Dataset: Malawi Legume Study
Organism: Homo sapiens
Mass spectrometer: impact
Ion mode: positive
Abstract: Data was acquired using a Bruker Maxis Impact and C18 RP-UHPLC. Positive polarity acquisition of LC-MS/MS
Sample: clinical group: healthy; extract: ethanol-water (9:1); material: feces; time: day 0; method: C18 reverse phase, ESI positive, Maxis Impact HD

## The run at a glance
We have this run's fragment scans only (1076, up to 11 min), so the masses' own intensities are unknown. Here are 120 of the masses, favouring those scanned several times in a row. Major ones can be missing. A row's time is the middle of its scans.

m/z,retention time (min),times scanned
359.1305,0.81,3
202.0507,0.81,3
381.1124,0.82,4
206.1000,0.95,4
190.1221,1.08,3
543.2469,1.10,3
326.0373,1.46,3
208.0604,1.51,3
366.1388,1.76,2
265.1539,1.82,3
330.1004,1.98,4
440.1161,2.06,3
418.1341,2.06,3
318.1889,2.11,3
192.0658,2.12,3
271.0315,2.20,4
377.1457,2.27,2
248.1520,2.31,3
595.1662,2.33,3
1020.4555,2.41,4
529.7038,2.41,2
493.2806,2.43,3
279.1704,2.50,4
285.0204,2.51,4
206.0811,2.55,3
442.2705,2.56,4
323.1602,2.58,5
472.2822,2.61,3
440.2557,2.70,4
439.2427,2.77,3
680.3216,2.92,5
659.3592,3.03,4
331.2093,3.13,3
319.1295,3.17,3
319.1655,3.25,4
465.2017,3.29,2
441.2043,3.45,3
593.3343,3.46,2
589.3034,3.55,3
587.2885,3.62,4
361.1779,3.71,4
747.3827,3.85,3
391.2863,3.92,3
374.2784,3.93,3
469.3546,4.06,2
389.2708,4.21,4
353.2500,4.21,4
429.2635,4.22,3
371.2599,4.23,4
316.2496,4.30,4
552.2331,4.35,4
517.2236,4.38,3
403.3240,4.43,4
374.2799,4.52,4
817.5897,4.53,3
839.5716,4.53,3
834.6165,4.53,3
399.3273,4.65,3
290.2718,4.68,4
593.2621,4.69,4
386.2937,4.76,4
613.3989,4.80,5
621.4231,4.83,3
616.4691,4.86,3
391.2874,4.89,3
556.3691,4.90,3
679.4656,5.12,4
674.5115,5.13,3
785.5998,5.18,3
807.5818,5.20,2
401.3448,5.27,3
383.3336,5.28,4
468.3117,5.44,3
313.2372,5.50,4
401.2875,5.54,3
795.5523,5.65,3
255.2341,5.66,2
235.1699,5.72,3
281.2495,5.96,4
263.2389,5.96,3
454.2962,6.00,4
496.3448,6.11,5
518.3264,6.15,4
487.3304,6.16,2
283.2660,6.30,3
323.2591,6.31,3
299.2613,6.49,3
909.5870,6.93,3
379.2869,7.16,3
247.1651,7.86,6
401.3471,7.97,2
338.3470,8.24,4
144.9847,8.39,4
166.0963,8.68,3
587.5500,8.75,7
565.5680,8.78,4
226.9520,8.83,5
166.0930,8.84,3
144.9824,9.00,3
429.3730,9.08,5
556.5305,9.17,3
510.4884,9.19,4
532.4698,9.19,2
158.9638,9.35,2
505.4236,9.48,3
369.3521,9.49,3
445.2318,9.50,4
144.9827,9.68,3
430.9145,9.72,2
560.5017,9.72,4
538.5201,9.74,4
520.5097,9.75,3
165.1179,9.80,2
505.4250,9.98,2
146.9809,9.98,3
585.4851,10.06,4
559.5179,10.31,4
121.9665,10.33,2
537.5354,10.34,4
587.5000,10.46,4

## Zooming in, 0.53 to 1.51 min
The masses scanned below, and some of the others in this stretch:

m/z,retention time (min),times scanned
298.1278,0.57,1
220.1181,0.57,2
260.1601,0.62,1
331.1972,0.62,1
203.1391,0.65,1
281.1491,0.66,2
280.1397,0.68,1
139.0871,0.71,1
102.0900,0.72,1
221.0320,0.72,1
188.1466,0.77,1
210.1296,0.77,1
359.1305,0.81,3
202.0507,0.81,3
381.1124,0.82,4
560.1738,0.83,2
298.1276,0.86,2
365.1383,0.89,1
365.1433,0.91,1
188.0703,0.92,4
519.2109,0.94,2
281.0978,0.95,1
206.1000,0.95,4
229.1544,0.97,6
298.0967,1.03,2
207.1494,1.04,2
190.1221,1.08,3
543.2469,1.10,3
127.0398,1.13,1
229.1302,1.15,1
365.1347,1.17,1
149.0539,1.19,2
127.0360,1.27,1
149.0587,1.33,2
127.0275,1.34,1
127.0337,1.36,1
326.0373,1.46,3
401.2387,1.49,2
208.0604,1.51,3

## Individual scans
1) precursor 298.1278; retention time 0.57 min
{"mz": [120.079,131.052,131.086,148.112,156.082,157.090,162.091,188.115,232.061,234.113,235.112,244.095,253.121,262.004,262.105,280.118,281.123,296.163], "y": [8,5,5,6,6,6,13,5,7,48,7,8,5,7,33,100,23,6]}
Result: Ion C14H20NO6+, likely [M+H]+ of C14H19NO6; structure open. A better scan would help confirm this. Estimated probability 0.72.
Fragment ions:
120.079 C8H10N+ (loss of C6H10O6)
131.086 C10H11+ (loss of C4H9NO6)
148.112 C10H14N+ (loss of C4H6O6)
156.082 C11H10N+
162.091 C10H12NO+ (loss of C4H8O5)
232.061 C12H10NO4+
234.113 C13H16NO3+ (loss of CH2O2 + H2O)
262.105 C14H16NO4+ (loss of 2 H2O)
280.118 C14H18NO5+ (loss of H2O)

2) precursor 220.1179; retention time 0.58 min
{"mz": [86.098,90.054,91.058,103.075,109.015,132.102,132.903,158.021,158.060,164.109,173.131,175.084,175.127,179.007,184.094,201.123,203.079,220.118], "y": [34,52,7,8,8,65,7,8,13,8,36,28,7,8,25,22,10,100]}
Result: Best ion formula, uncertain: C9H18NO5+. Estimated probability 0.79.
Chance of each structure for C9H17NO5 [M+H]+:
28% pantothenic acid, CC(C)(CO)C(O)C(=O)NCCC(=O)O
72% something else
Fragment ions:
86.098 C5H12N+ (loss of C4H6O5)
90.054 C3H8NO2+ (loss of C6H10O3)
103.075 C5H11O2+ (loss of C4H7NO3)
109.015 C2H5O5+ (loss of C7H13N)
132.102 C6H14NO2+ (loss of C3H4O3)
220.118 C9H18NO5+ (precursor)

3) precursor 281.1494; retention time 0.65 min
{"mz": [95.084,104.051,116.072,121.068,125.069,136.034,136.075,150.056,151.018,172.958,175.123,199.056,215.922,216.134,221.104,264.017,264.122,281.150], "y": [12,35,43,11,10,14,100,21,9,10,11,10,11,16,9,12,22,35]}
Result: Ion C14H21N2O4+, likely [M+H]+ of C14H20N2O4; structure open. Estimated probability 0.80. Class: Carboxylic acids and derivatives. A better scan would help confirm this.
Fragment ions:
95.084 C7H11+ (loss of C7H10N2O4)
104.051 C7H6N+ (loss of C7H15NO4)
116.072 C5H10NO2+ (loss of C9H11NO2)
136.075 C8H10NO+ (loss of C6H11NO3)
150.056 C8H8NO2+ (loss of C6H13NO2)
175.123 C11H15N2+ (loss of C3H6O4)
264.122 C14H18NO4+ (loss of NH3)
281.150 C14H21N2O4+ (precursor)

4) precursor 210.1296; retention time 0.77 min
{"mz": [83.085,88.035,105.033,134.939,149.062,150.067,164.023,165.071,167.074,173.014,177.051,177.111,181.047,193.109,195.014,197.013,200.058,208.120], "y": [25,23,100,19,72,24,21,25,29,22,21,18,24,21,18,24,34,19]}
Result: Losses from the precursor: C2H7N to 165.071. Small ions: 83.085 C6H11+.

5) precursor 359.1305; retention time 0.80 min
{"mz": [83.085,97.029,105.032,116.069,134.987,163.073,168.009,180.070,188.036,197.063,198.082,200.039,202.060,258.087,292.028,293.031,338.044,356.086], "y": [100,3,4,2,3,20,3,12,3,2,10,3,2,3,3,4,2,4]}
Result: Small ions: 83.085 C6H11+.

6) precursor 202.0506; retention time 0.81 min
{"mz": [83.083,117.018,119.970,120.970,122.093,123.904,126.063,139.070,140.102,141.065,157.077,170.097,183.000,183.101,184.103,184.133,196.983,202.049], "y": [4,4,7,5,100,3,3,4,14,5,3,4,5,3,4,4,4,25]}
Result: [M+Na]+ of C6H13NO3S; best candidate, uncertain: Cyclamate, O=S(=O)(O)NC1CCCCC1. Estimated probability 0.69. Class: Organic sulfuric acids and derivatives. A better scan would help confirm this.
Chance of each structure for C6H13NO3S [M+Na]+:
69% Cyclamate, O=S(=O)(O)NC1CCCCC1
31% something else
Fragment ions:
122.093 C6H13NNa+ (loss of SO3)
202.049 C6H13NNaO3S+ (precursor)

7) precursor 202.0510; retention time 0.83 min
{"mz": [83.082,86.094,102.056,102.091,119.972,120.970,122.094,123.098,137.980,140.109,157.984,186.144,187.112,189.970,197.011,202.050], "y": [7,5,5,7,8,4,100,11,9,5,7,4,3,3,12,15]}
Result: Likely Cyclamate, O=S(=O)(O)NC1CCCCC1 (C6H13NO3S, [M+Na]+). Estimated probability 0.86. Class: Organic sulfuric acids and derivatives. A better scan would help confirm this.
Chance of each structure for C6H13NO3S [M+Na]+:
86% Cyclamate, O=S(=O)(O)NC1CCCCC1
14% something else
Fragment ions:
102.056 C4H8NO2+ (loss of C2H5NaOS)
102.091 C5H12NO+ (loss of CHNaO2S)
122.094 C6H13NNa+ (loss of SO3)
202.050 C6H13NNaO3S+ (precursor)

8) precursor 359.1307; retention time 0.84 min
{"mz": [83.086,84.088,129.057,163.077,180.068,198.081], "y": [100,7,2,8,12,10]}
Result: Appears at about the same time as scan 7, and the two masses fit one molecule, C6H13NO3S, as [M+Na]+ there and [2M+H]+ here. That would make the ion C12H27N2O6S2+.
Fragment ions:
83.086 C6H11+
163.077 C10H11O2+
180.068 C6H14NO3S+ (loss of C6H13NO3S)
198.081 C6H16NO4S+ (loss of C6H11NO2S)

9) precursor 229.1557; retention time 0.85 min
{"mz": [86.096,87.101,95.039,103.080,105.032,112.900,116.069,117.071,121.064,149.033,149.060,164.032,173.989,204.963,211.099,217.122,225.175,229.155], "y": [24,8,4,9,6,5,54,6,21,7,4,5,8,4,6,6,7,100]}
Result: Ion C11H21N2O3+, likely [M+H]+ of C11H20N2O3; structure open. Estimated probability 0.77. Class: Carboxylic acids and derivatives.
Chance of each structure for C11H20N2O3 [M+H]+:
8% H-Ile-Pro-OH, CCC(C)C(N)C(=O)N1CCCC1C(=O)O
7% Leucylproline, CC(C)CC(N)C(=O)N1CCCC1C(=O)O
85% something else
Fragment ions:
86.096 C5H12N+ (loss of C6H9NO3)
105.032 C7H5O+
116.069 C5H10NO2+ (loss of C6H11NO)
121.064 C8H9O+
229.155 C11H21N2O3+ (precursor)

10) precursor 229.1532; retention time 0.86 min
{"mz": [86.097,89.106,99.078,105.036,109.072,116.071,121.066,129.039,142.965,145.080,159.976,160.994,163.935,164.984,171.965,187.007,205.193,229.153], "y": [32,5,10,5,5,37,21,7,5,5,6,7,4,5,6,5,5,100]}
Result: The ion is C11H21N2O3+. A better scan would help confirm this.

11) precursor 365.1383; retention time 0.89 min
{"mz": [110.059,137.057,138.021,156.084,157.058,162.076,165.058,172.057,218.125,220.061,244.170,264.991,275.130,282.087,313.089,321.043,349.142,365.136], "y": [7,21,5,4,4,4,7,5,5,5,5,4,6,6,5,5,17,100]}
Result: Best ion formula, uncertain: C20H22NaO5+. This ion alone may not settle the call.

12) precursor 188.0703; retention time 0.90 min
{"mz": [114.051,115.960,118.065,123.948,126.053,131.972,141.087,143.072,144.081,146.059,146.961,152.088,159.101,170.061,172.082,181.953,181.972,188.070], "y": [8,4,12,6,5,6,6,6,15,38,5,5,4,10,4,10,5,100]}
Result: Best ion formula, uncertain: C11H10NO2+. Estimated probability 0.84.
Fragment ions:
118.065 C8H8N+ (loss of C3H2O2)
144.081 C10H10N+ (loss of CO2)
146.059 C9H8NO+ (loss of C2H2O)
170.061 C11H8NO+ (loss of H2O)
188.070 C11H10NO2+ (precursor)

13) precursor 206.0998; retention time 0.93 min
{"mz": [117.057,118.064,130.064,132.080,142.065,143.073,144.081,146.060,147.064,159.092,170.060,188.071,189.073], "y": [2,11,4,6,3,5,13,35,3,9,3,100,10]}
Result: Best ion formula, uncertain: C15H12N+. Possibly formed in the source. Some main peaks are unassigned, so the spectrum may be mixed.

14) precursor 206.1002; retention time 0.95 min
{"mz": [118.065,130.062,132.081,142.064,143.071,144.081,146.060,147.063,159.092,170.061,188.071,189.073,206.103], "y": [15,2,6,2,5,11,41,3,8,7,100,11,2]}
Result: Best ion formula, uncertain: C15H12N+. Possibly formed in the source. Some main peaks are unassigned, so the spectrum may be mixed.

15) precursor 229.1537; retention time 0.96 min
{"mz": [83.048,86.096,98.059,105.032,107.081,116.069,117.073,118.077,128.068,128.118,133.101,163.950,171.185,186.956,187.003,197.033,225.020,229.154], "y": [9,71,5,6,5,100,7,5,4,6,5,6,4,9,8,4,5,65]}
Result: Ion C11H21N2O3+, likely [M+H]+ of C11H20N2O3; structure open. Estimated probability 0.80. Class: Carboxylic acids and derivatives.
Chance of each structure for C11H20N2O3 [M+H]+:
13% H-Ile-Pro-OH, CCC(C)C(N)C(=O)N1CCCC1C(=O)O
8% Leucylproline, CC(C)CC(N)C(=O)N1CCCC1C(=O)O
79% something else
Fragment ions:
83.048 C5H7O+ (loss of C6H14N2O2)
86.096 C5H12N+ (loss of C6H9NO3)
98.059 C5H8NO+ (loss of C6H13NO2)
105.032 C7H5O+
107.081 C3H11N2O2+ (loss of C8H10O)
116.069 C5H10NO2+ (loss of C6H11NO)
133.101 C10H13+
229.154 C11H21N2O3+ (precursor)

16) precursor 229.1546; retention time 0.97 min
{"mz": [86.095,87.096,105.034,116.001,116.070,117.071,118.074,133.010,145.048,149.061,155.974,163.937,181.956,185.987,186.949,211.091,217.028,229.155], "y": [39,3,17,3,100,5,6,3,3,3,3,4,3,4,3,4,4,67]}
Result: Ion C11H21N2O3+, likely [M+H]+ of C11H20N2O3; structure open. Estimated probability 0.89. Class: Carboxylic acids and derivatives.
Chance of each structure for C11H20N2O3 [M+H]+:
21% H-Ile-Pro-OH, CCC(C)C(N)C(=O)N1CCCC1C(=O)O
6% Leucylproline, CC(C)CC(N)C(=O)N1CCCC1C(=O)O
73% something else
Fragment ions:
86.095 C5H12N+ (loss of C6H9NO3)
105.034 C7H5O+
116.070 C5H10NO2+ (loss of C6H11NO)
229.155 C11H21N2O3+ (precursor)

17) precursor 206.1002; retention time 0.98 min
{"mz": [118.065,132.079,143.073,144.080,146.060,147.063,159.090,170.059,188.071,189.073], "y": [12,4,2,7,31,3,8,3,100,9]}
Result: Best ion formula, uncertain: C15H12N+. Possibly formed in the source. Some main peaks are unassigned, so the spectrum may be mixed.

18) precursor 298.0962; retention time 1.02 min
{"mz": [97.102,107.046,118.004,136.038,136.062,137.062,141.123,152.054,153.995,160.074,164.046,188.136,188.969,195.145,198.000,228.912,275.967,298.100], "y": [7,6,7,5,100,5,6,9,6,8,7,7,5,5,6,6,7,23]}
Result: [M+H]+ of C11H15N5O3S; best candidate, uncertain: 5'-methylthioadenosine, CSCC1OC(n2cnc3c(N)ncnc32)C(O)C1O. A better scan would help confirm this. Estimated probability 0.68.
Chance of each structure for C11H15N5O3S [M+H]+:
68% 5'-methylthioadenosine, CSCC1OC(n2cnc3c(N)ncnc32)C(O)C1O
32% something else
Fragment ions:
97.102 C7H13+
107.046 C2H7N2O3+ (loss of C9H9N3S)
136.062 C5H6N5+ (loss of C6H10O3S)
152.054 C8H10NS+ (loss of C3H6N4O3)
153.995 C6H4NO2S+ (loss of C5H12N4O)
160.074 C5H10N3O3+ (loss of C6H6N2S)
164.046 C7H6N3O2+ (loss of C4H10N2OS)
298.100 C11H16N5O3S+ (precursor)

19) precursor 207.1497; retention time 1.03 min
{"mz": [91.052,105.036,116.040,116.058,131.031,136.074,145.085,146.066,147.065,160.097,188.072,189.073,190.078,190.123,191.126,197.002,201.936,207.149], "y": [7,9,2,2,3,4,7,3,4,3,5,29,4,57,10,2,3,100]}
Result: The ion is C12H19N2O+. A better scan would help confirm this.

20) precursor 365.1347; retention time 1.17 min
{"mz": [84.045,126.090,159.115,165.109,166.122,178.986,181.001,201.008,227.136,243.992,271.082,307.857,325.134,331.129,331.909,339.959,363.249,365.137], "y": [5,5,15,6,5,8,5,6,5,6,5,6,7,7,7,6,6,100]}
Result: Best ion formula, uncertain: C20H22NaO5+. This ion alone may not settle the call.

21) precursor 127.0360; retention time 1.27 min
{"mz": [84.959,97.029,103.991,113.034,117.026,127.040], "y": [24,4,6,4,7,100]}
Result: Reads as inorganic or metal-containing ion. A better scan would help confirm this. Estimated probability 0.70.

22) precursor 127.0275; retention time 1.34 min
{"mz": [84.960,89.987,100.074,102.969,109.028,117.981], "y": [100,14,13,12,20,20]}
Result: Reads as inorganic or metal-containing ion. Estimated probability 0.80.

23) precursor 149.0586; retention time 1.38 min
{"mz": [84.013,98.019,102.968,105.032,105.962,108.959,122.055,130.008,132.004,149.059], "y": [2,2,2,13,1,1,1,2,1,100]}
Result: Best ion formula, uncertain: C7H10NaO2+. A better scan would help confirm this. Estimated probability 0.69.

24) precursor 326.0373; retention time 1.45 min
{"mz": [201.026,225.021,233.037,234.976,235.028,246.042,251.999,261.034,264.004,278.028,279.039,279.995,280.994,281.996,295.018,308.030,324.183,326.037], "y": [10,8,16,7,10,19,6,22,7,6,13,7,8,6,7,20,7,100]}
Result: Best ion formula, uncertain: C11H12N5O3S2+. Estimated probability 0.61.
Chance of each structure for C11H11N5O3S2 [M+H]+:
40% Urothion, CSc1c(C(O)CO)sc2nc3nc(N)[nH]c(=O)c3nc12
60% something else
Fragment ions:
201.026 C6H9N4S2+ (loss of C5H3NO3)
235.028 C9H7N4O2S+ (loss of C2H5NOS)
246.042 C10H8N5OS+ (loss of CH4O2S)
251.999 C8H6N5OS2+ (loss of C3H6O2)
279.995 C9H6N5O2S2+ (loss of C2H6O)
308.030 C11H10N5O2S2+ (loss of H2O)
326.037 C11H12N5O3S2+ (precursor)

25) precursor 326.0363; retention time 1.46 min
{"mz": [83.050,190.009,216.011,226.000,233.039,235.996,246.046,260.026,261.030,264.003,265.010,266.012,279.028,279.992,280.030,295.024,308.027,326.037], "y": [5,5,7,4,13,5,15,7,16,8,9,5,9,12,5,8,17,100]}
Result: [M+H]+ of C11H11N5O3S2; best candidate, uncertain: Urothion, CSc1c(C(O)CO)sc2nc3nc(N)[nH]c(=O)c3nc12. A better scan would help confirm this. Estimated probability 0.64.
Chance of each structure for C11H11N5O3S2 [M+H]+:
64% Urothion, CSc1c(C(O)CO)sc2nc3nc(N)[nH]c(=O)c3nc12
36% something else
Fragment ions:
83.050 C5H7O+
226.000 C9H8NO2S2+ (loss of C2H4N4O)
235.996 C9H6N3OS2+ (loss of C2H6N2O2)
264.003 C9H6N5OS2+ (loss of C2H6O2)
280.030 C10H10N5OS2+ (loss of CH2O2)
308.027 C11H10N5O2S2+ (loss of H2O)
326.037 C11H12N5O3S2+ (precursor)

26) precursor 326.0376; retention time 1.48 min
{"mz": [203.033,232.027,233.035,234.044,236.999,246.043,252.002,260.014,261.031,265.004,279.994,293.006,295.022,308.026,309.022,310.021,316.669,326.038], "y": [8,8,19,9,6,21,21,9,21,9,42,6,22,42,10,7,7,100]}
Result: Best ion formula, uncertain: C11H12N5O3S2+. Estimated probability 0.67.
Chance of each structure for C11H11N5O3S2 [M+H]+:
44% Urothion, CSc1c(C(O)CO)sc2nc3nc(N)[nH]c(=O)c3nc12
56% something else
Fragment ions:
232.027 C9H6N5OS+ (loss of C2H6O2S)
234.044 C9H8N5OS+ (loss of C2H4O2S)
246.043 C10H8N5OS+ (loss of CH4O2S)
252.002 C8H6N5OS2+ (loss of C3H6O2)
279.994 C9H6N5O2S2+ (loss of C2H6O)
308.026 C11H10N5O2S2+ (loss of H2O)
326.038 C11H12N5O3S2+ (precursor)

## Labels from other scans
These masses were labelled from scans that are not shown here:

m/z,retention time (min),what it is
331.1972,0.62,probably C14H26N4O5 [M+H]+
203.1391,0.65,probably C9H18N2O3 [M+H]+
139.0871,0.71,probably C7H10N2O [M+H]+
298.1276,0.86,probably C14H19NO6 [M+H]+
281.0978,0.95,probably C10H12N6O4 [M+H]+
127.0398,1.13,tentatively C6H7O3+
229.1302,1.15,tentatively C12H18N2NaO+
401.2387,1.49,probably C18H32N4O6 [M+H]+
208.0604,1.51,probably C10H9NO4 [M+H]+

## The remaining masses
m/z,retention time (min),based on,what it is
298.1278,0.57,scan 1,probably C14H19NO6 [M+H]+
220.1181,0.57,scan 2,tentatively C9H18NO5+
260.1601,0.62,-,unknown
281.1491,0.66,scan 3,probably C14H20N2O4 [M+H]+
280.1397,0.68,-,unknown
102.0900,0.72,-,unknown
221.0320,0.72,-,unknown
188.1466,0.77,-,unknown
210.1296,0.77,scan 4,unknown
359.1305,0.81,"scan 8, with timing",probably [2M+H]+ of the molecule that gives 202.0507 (likely Cyclamate)
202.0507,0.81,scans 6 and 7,"likely Cyclamate, C6H13NO3S [M+Na]+"
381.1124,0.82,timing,probably [2M+Na]+ of the molecule that gives 202.0507 (likely Cyclamate)
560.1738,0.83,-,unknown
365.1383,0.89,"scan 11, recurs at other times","tentatively C20H22NaO5+ (perhaps background, or a peak's tail)"
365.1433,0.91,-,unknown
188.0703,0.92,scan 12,tentatively C11H10NO2+
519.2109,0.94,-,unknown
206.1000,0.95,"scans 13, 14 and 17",tentatively C15H12N+ (the spectrum may be mixed)
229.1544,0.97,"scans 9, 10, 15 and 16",probably C11H20N2O3 [M+H]+
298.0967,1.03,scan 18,"tentatively 5'-methylthioadenosine, C11H15N5O3S [M+H]+"
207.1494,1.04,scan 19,probably C12H19N2O+
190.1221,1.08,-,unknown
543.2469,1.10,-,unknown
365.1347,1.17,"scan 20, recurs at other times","tentatively C20H22NaO5+ (perhaps background, or a peak's tail)"
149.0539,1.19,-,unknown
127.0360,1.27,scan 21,probably an inorganic or metal-containing ion
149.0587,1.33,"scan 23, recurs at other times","tentatively C7H10NaO2+ (perhaps background, or a peak's tail)"
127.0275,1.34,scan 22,probably an inorganic or metal-containing ion
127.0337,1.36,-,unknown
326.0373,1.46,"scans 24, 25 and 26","tentatively Urothion, C11H11N5O3S2 [M+H]+"

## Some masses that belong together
- At 0.81 min, 3 masses probably come from one molecule, likely Cyclamate (C6H13NO3S): 202.0507 [M+Na]+, 359.1305 [2M+H]+ and 381.1124 [2M+Na]+.